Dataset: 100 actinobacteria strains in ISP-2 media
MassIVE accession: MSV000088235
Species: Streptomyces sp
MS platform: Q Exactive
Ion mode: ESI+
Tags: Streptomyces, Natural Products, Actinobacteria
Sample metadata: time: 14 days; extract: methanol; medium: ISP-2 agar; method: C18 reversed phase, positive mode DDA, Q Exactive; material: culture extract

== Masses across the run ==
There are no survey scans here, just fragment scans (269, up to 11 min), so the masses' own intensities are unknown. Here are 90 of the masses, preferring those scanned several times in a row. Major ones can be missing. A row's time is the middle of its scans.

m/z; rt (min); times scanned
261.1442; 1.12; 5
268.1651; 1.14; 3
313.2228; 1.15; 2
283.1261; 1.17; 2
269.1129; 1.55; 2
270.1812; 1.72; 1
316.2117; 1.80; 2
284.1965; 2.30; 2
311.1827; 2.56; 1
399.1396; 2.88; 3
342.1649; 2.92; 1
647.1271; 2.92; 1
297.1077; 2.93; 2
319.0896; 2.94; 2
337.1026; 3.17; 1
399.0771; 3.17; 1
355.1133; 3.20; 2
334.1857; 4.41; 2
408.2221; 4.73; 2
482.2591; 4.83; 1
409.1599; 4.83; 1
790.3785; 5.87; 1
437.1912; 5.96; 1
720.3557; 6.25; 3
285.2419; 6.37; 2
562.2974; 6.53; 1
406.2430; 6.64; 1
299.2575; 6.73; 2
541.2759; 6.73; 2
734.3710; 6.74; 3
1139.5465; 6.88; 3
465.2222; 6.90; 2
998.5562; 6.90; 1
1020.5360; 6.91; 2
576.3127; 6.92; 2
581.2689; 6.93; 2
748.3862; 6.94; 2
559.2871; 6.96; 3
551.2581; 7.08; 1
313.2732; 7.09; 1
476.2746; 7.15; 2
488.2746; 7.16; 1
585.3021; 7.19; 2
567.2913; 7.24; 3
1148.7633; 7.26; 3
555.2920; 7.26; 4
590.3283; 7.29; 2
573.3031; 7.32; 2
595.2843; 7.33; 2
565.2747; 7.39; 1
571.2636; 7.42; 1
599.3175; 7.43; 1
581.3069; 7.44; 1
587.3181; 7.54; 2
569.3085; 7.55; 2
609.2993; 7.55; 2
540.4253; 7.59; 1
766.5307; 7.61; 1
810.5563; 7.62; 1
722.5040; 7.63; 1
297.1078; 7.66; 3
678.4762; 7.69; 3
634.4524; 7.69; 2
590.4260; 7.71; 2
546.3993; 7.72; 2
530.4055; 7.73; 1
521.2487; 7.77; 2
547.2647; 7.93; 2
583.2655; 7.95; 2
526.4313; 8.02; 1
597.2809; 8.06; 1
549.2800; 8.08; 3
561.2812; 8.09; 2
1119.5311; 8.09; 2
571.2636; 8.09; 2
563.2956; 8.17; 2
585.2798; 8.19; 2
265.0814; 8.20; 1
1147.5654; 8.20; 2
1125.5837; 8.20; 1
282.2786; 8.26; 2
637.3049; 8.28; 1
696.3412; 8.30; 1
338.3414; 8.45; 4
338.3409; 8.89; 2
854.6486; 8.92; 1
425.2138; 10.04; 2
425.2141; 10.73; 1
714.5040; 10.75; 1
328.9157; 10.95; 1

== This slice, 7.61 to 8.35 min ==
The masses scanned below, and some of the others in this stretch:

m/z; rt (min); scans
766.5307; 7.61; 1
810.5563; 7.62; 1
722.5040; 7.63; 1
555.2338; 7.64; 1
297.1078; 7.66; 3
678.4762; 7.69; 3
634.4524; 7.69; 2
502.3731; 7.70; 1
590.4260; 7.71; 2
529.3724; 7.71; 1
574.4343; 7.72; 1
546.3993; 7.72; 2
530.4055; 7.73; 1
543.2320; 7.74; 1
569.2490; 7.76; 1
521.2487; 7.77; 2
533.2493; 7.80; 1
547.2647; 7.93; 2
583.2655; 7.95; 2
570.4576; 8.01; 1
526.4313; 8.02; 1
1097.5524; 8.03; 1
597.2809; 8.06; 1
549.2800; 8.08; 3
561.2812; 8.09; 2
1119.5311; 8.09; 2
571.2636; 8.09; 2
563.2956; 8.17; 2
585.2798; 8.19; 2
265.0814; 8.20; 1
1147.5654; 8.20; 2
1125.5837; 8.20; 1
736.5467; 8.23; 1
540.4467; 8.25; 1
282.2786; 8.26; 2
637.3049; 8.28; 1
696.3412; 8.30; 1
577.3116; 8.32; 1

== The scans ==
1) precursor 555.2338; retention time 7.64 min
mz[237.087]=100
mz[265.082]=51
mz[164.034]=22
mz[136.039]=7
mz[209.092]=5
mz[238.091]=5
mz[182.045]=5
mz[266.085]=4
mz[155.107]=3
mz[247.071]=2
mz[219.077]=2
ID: C29H35N2O9+; most likely C29H34N2O9 as [M+H]+. No structure assigned. Likely class: Benzene and substituted derivatives.
Assigned peaks:
- 136.039 = C7H6NO2+
- 164.034 = C8H6NO3+
- 182.045 = C8H8NO4+
- 209.092 = C10H13N2O3+
- 237.087 = C11H13N2O4+
- 265.082 = C12H13N2O5+

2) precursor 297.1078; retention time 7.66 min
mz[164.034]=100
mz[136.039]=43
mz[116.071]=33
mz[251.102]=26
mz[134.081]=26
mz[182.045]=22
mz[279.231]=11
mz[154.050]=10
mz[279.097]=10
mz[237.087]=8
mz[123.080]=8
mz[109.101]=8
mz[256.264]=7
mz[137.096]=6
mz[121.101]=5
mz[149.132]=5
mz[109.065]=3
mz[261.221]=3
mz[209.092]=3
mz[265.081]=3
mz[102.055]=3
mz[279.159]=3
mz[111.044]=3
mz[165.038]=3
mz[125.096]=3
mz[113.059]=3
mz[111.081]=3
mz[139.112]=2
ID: [M+H]+ of C13H16N2O6; probably COC(=O)C(NC(=O)c1cccc(NC=O)c1O)C(C)O or a near isomer. Likely class: Benzene and substituted derivatives.
Possible structures for C13H16N2O6 [M+H]+ (probability):
- COC(=O)C(NC(=O)c1cccc(NC=O)c1O)C(C)O 0.39
- none of these 0.61
Assigned peaks:
- 109.101 = C8H13+
- 116.071 = C5H10NO2+
- 121.101 = C9H13+
- 123.080 = C8H11O+
- 134.081 = C5H12NO3+
- 136.039 = C7H6NO2+
- 137.096 = C9H13O+
- 149.132 = C11H17+
- 154.050 = C7H8NO3+
- 164.034 = C8H6NO3+
- 182.045 = C8H8NO4+
- 237.087 = C11H13N2O4+
- 251.102 = C12H15N2O4+
- 279.097 = C13H15N2O5+

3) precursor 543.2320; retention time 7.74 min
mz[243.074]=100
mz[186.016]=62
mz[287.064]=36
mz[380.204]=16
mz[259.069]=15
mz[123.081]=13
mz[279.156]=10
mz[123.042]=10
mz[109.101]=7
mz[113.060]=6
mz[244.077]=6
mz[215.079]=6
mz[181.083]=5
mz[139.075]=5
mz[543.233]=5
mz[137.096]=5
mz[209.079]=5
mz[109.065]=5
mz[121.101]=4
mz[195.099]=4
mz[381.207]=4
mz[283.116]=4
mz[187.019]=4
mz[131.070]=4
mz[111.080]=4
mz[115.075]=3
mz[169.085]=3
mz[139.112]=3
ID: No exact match. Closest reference: Antimycin A, CCCCCCC1C(=O)OC(C)C(NC(=O)c2cccc(NC=O)c2O)C(=O)OC(C)C1OC(=O)CC(C)C ([M+Na]+ 571.2626), shifted by -28.0313 (-C2H4). 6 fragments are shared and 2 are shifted. Formula C26H36N2O9, [M+Na]+. The formula is firmer than the structure.
Assigned peaks:
- 186.016 = C8H5NNaO3+
- 215.079 = C10H12N2NaO2+
- 243.074 = C11H12N2NaO3+
- 259.069 = C11H12N2NaO4+
- 287.064 = C12H12N2NaO5+
- 380.204 = C18H31NNaO6+
- 543.233 = C26H36N2NaO9+ precursor

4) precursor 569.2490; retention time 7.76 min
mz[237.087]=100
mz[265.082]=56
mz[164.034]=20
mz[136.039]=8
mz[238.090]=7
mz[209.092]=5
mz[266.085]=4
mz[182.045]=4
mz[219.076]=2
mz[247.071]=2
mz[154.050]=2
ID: The ion is C30H37N2O9+. Likely class: Benzene and substituted derivatives.
Assigned peaks:
- 136.039 = C7H6NO2+
- 164.034 = C8H6NO3+
- 182.045 = C8H8NO4+
- 209.092 = C10H13N2O3+
- 237.087 = C11H13N2O4+
- 265.082 = C12H13N2O5+

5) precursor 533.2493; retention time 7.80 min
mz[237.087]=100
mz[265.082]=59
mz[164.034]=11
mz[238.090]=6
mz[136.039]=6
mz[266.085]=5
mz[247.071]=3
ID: The ion is C27H37N2O9+. Likely class: Benzene and substituted derivatives.
Assigned peaks:
- 136.039 = C7H6NO2+
- 164.034 = C8H6NO3+
- 237.087 = C11H13N2O4+
- 265.082 = C12H13N2O5+

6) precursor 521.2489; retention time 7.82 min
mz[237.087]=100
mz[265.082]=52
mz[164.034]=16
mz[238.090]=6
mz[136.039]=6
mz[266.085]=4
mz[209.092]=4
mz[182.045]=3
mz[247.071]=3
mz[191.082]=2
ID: Elutes with scan 3, and the two masses fit one molecule, C26H36N2O9, as [M+Na]+ there and [M+H]+ here. Putatively Antimycin A3 (C26H36N2O9, [M+H]+): CCCCC1C(=O)OC(C)C(NC(=O)c2cccc(NC=O)c2O)C(=O)OC(C)C1OC(=O)CC(C)C.
Assigned peaks:
- 136.039 = C7H6NO2+ (piece *c1cccc(NC=O)c1O)
- 164.034 = C8H6NO3+ (piece *C(=O)c1cccc(NC=O)c1O)
- 191.082 = C10H11N2O2+
- 209.092 = C10H13N2O3+
- 237.087 = C11H13N2O4+
- 247.071 = C12H11N2O4+
- 265.082 = C12H13N2O5+

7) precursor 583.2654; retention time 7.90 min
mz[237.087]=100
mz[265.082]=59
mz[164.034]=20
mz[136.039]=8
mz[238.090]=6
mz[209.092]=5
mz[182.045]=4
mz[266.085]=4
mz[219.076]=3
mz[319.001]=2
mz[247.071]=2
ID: Ion formula probably C31H39N2O9+. Likely class: Benzene and substituted derivatives.
Assigned peaks:
- 136.039 = C7H6NO2+
- 164.034 = C8H6NO3+
- 182.045 = C8H8NO4+
- 209.092 = C10H13N2O3+
- 237.087 = C11H13N2O4+
- 265.082 = C12H13N2O5+

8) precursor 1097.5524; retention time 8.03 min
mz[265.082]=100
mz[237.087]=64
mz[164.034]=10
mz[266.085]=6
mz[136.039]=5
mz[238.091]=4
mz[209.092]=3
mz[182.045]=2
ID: [2M+H]+ of C28H40N2O9; probably Antimycin A, CCCCCCC1C(=O)OC(C)C(NC(=O)c2cccc(NC=O)c2O)C(=O)OC(C)C1OC(=O)CC(C)C or a near isomer. Another ion of the same compound would help confirm this.
Assigned peaks:
- 136.039 = C7H6NO2+
- 164.034 = C8H6NO3+
- 237.087 = C11H13N2O4+
- 265.082 = C12H13N2O5+

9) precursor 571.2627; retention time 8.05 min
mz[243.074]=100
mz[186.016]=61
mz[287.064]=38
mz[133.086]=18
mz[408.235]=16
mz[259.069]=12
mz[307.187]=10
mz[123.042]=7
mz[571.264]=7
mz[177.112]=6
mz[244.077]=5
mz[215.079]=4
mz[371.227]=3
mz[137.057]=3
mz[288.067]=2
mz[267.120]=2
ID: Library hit: Antimycin A; C28H40N2O9; [M+Na]+; CCCCCCC1C(=O)OC(C)C(NC(=O)c2cccc(NC=O)c2O)C(=O)OC(C)C1OC(=O)CC(C)C.
Assigned peaks:
- 186.016 = C8H5NNaO3+
- 215.079 = C10H12N2NaO2+
- 243.074 = C11H12N2NaO3+
- 259.069 = C11H12N2NaO4+
- 287.064 = C12H12N2NaO5+
- 408.235 = C20H35NNaO6+
- 571.264 = C28H40N2NaO9+ precursor

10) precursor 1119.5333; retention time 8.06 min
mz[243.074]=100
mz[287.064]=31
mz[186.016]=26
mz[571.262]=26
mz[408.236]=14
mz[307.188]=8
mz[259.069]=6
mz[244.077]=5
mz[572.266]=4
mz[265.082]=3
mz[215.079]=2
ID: Comes out with scan 8, and the two masses fit one molecule, C28H40N2O9, as [2M+H]+ there and [2M+Na]+ here. Tentatively Antimycin A, CCCCCCC1C(=O)OC(C)C(NC(=O)c2cccc(NC=O)c2O)C(=O)OC(C)C1OC(=O)CC(C)C (C28H40N2O9, [2M+Na]+). Another ion of the same compound would help confirm this.
Assigned peaks:
- 186.016 = C8H5NNaO3+
- 243.074 = C11H12N2NaO3+

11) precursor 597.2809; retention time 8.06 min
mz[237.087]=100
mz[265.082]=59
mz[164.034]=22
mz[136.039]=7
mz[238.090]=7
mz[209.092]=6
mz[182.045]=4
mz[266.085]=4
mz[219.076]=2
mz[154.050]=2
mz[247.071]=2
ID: Ion formula probably C32H41N2O9+.
Possible structures for C32H40N2O9 [M+H]+ (probability):
- CCCCCC(C)CC1C(=O)OC(C)C(NC(=O)c2cccc(NC=O)c2O)C(=O)OC(C)C1OC(=O)c1ccccc1 (in silico) 0.13
- none of these 0.87
Assigned peaks:
- 136.039 = C7H6NO2+
- 164.034 = C8H6NO3+
- 182.045 = C8H8NO4+
- 209.092 = C10H13N2O3+
- 237.087 = C11H13N2O4+
- 265.082 = C12H13N2O5+

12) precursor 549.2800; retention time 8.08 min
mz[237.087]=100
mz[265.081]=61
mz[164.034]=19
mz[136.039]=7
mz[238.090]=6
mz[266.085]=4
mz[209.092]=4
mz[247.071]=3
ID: Appears at about the same time as scan 8, and the two masses fit one molecule, C28H40N2O9, as [2M+H]+ there and [M+H]+ here. Putatively Antimycin A (C28H40N2O9, [M+H]+): CCCCCCC1C(=O)OC(C)C(NC(=O)c2cccc(NC=O)c2O)C(=O)OC(C)C1OC(=O)CC(C)C. Class: Organic acids and derivatives / Carboxylic acids and derivatives.
Assigned peaks:
- 136.039 = C7H6NO2+ (piece *c1cccc(NC=O)c1O)
- 164.034 = C8H6NO3+ (piece *C(=O)c1cccc(NC=O)c1O)
- 209.092 = C10H13N2O3+
- 237.087 = C11H13N2O4+
- 247.071 = C12H11N2O4+
- 265.081 = C12H13N2O5+

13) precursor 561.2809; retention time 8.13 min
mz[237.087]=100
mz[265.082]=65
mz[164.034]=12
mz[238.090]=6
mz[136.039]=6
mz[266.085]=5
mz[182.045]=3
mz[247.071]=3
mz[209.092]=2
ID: The ion is C29H41N2O9+. Likely class: Benzene and substituted derivatives.
Assigned peaks:
- 136.039 = C7H6NO2+
- 164.034 = C8H6NO3+
- 237.087 = C11H13N2O4+
- 265.082 = C12H13N2O5+

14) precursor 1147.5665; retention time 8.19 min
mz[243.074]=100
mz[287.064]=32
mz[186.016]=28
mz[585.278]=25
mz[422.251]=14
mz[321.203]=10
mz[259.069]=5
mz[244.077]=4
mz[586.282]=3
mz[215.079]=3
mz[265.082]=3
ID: Tentatively CCCCCCCC1C(=O)OC(C)C(NC(=O)c2cccc(NC=O)c2O)C(=O)OC(C)C1OC(=O)CC(C)C or a related isomer (C29H42N2O9, [2M+Na]+). Likely class: Benzene and substituted derivatives. Another ion of the same compound would help confirm this.
Assigned peaks:
- 186.016 = C8H5NNaO3+
- 243.074 = C11H12N2NaO3+

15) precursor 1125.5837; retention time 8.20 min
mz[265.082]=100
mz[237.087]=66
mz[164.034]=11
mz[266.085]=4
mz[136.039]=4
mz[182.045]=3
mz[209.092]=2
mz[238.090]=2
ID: Appears at about the same time as scan 14, and the two masses fit one molecule, C29H42N2O9, as [2M+Na]+ there and [2M+H]+ here. Tentatively CCCCCCCC1C(=O)OC(C)C(NC(=O)c2cccc(NC=O)c2O)C(=O)OC(C)C1OC(=O)CC(C)C or a related isomer (C29H42N2O9, [2M+H]+). Another ion of the same compound would help confirm this.
Assigned peaks:
- 164.034 = C8H6NO3+
- 237.087 = C11H13N2O4+
- 265.082 = C12H13N2O5+

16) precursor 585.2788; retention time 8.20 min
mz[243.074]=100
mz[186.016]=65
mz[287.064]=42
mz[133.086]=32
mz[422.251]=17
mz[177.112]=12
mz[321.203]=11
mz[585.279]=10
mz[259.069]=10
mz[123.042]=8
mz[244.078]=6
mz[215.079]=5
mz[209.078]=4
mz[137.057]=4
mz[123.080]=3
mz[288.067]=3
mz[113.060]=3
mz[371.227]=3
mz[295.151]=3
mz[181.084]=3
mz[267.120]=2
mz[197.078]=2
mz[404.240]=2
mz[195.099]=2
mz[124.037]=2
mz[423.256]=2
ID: The ion is C29H42N2NaO9+. Likely class: Benzene and substituted derivatives.
Assigned peaks:
- 123.042 = C5H8NaO2+
- 133.086 = C6H13O3+
- 177.112 = C8H17O4+
- 186.016 = C8H5NNaO3+
- 215.079 = C10H12N2NaO2+
- 243.074 = C11H12N2NaO3+
- 259.069 = C11H12N2NaO4+
- 287.064 = C12H12N2NaO5+
- 422.251 = C21H37NNaO6+
- 585.279 = C29H42N2NaO9+ precursor

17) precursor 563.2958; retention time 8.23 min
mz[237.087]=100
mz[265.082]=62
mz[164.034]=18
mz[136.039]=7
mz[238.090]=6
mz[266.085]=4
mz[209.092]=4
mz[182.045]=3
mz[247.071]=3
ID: Appears at about the same time as scan 14, and the two masses fit one molecule, C29H42N2O9, as [2M+Na]+ there and [M+H]+ here. Tentatively CCCCCCCC1C(=O)OC(C)C(NC(=O)c2cccc(NC=O)c2O)C(=O)OC(C)C1OC(=O)CC(C)C or a related isomer (C29H42N2O9, [M+H]+). Likely class: Benzene and substituted derivatives.
Possible structures for C29H42N2O9 [M+H]+ (probability):
- CCCCCCCC1C(=O)OC(C)C(NC(=O)c2cccc(NC=O)c2O)C(=O)OC(C)C1OC(=O)CC(C)C 0.19
- none of these 0.81
Assigned peaks:
- 136.039 = C7H6NO2+
- 164.034 = C8H6NO3+
- 209.092 = C10H13N2O3+
- 237.087 = C11H13N2O4+
- 265.082 = C12H13N2O5+

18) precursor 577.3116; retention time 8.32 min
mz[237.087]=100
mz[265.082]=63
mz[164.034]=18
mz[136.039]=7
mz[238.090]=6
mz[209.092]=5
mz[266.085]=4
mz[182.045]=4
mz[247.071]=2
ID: The ion is C30H45N2O9+. Likely class: Benzene and substituted derivatives.
Assigned peaks:
- 136.039 = C7H6NO2+
- 164.034 = C8H6NO3+
- 209.092 = C10H13N2O3+
- 237.087 = C11H13N2O4+
- 265.082 = C12H13N2O5+

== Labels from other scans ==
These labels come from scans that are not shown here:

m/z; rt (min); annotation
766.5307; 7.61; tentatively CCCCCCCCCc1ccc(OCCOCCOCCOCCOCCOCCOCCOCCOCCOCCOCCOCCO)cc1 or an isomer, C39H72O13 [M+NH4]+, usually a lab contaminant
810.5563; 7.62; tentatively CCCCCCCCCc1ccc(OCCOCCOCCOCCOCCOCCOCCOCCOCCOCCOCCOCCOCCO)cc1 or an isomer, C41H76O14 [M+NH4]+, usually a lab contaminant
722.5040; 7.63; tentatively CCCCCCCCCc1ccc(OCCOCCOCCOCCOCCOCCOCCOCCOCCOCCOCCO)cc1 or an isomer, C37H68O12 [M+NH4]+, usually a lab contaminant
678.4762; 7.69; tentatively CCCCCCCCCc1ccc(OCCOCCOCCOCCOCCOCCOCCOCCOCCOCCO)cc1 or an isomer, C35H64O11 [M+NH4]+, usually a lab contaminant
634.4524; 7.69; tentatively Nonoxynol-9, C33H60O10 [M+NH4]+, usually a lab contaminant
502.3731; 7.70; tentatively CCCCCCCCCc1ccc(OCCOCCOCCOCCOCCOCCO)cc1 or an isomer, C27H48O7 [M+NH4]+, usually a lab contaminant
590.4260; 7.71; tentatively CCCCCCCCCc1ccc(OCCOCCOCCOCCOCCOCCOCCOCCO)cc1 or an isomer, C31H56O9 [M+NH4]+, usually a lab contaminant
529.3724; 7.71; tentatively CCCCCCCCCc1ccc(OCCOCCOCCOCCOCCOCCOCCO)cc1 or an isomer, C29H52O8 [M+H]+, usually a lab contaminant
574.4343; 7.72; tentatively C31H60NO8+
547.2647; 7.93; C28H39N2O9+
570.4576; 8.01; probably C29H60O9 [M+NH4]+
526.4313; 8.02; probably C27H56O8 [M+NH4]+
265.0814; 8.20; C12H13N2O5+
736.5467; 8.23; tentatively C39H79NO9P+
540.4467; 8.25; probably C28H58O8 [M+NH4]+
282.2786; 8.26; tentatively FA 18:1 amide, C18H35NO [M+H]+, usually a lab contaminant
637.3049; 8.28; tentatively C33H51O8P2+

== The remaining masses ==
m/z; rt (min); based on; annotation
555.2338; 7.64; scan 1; probably C29H34N2O9 [M+H]+
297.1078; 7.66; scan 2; likely COC(=O)C(NC(=O)c1cccc(NC=O)c1O)C(C)O or an isomer, C13H16N2O6 [M+H]+
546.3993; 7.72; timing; probably [M+NH4]+ of the molecule that gives 529.3724 (tentatively CCCCCCCCCc1ccc(OCCOCCOCCOCCOCCOCCOCCO)cc1 or an isomer), usually a lab contaminant
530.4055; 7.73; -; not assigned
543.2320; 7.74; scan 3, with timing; probably [M+Na]+ of the molecule that gives 521.2487 (putatively Antimycin A3)
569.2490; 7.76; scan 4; C30H37N2O9+
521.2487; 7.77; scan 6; putatively Antimycin A3, C26H36N2O9 [M+H]+
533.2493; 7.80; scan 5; C27H37N2O9+
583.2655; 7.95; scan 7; tentatively C31H39N2O9+
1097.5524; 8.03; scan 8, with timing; probably [2M+H]+ of the molecule that gives 549.2800 (putatively Antimycin A)
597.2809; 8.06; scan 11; tentatively C32H41N2O9+
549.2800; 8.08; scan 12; putatively Antimycin A, C28H40N2O9 [M+H]+
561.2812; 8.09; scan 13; C29H41N2O9+
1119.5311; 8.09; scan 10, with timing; probably [2M+Na]+ of the molecule that gives 549.2800 (putatively Antimycin A)
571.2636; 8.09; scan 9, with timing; probably [M+Na]+ of the molecule that gives 549.2800 (putatively Antimycin A)
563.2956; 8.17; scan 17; tentatively CCCCCCCC1C(=O)OC(C)C(NC(=O)c2cccc(NC=O)c2O)C(=O)OC(C)C1OC(=O)CC(C)C or an isomer, C29H42N2O9 [M+H]+
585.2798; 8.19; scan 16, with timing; probably [M+Na]+ of the molecule that gives 563.2956 (C29H42N2O9)
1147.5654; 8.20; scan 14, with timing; probably [2M+Na]+ of the molecule that gives 563.2956 (C29H42N2O9)
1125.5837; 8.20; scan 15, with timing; probably [2M+H]+ of the molecule that gives 563.2956 (C29H42N2O9)
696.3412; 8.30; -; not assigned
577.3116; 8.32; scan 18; C30H45N2O9+

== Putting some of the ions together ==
- At 7.71 min, 2 masses probably come from one molecule, tentatively CCCCCCCCCc1ccc(OCCOCCOCCOCCOCCOCCOCCO)cc1 or an isomer (C29H52O8), usually a lab contaminant: 529.3724 [M+H]+ and 546.3993 [M+NH4]+.
- At 7.77 min, 2 masses probably come from one molecule, putatively Antimycin A3 (C26H36N2O9): 521.2487 [M+H]+ and 543.2320 [M+Na]+.
- At 8.08 min, 4 masses probably come from one molecule, putatively Antimycin A (C28H40N2O9): 549.2800 [M+H]+, 571.2636 [M+Na]+, 1097.5524 [2M+H]+ and 1119.5311 [2M+Na]+.
- At 8.17 min, 4 masses probably come from one molecule, tentatively CCCCCCCC1C(=O)OC(C)C(NC(=O)c2cccc(NC=O)c2O)C(=O)OC(C)C1OC(=O)CC(C)C or an isomer (C29H42N2O9): 563.2956 [M+H]+, 585.2798 [M+Na]+, 1125.5837 [2M+H]+ and 1147.5654 [2M+Na]+.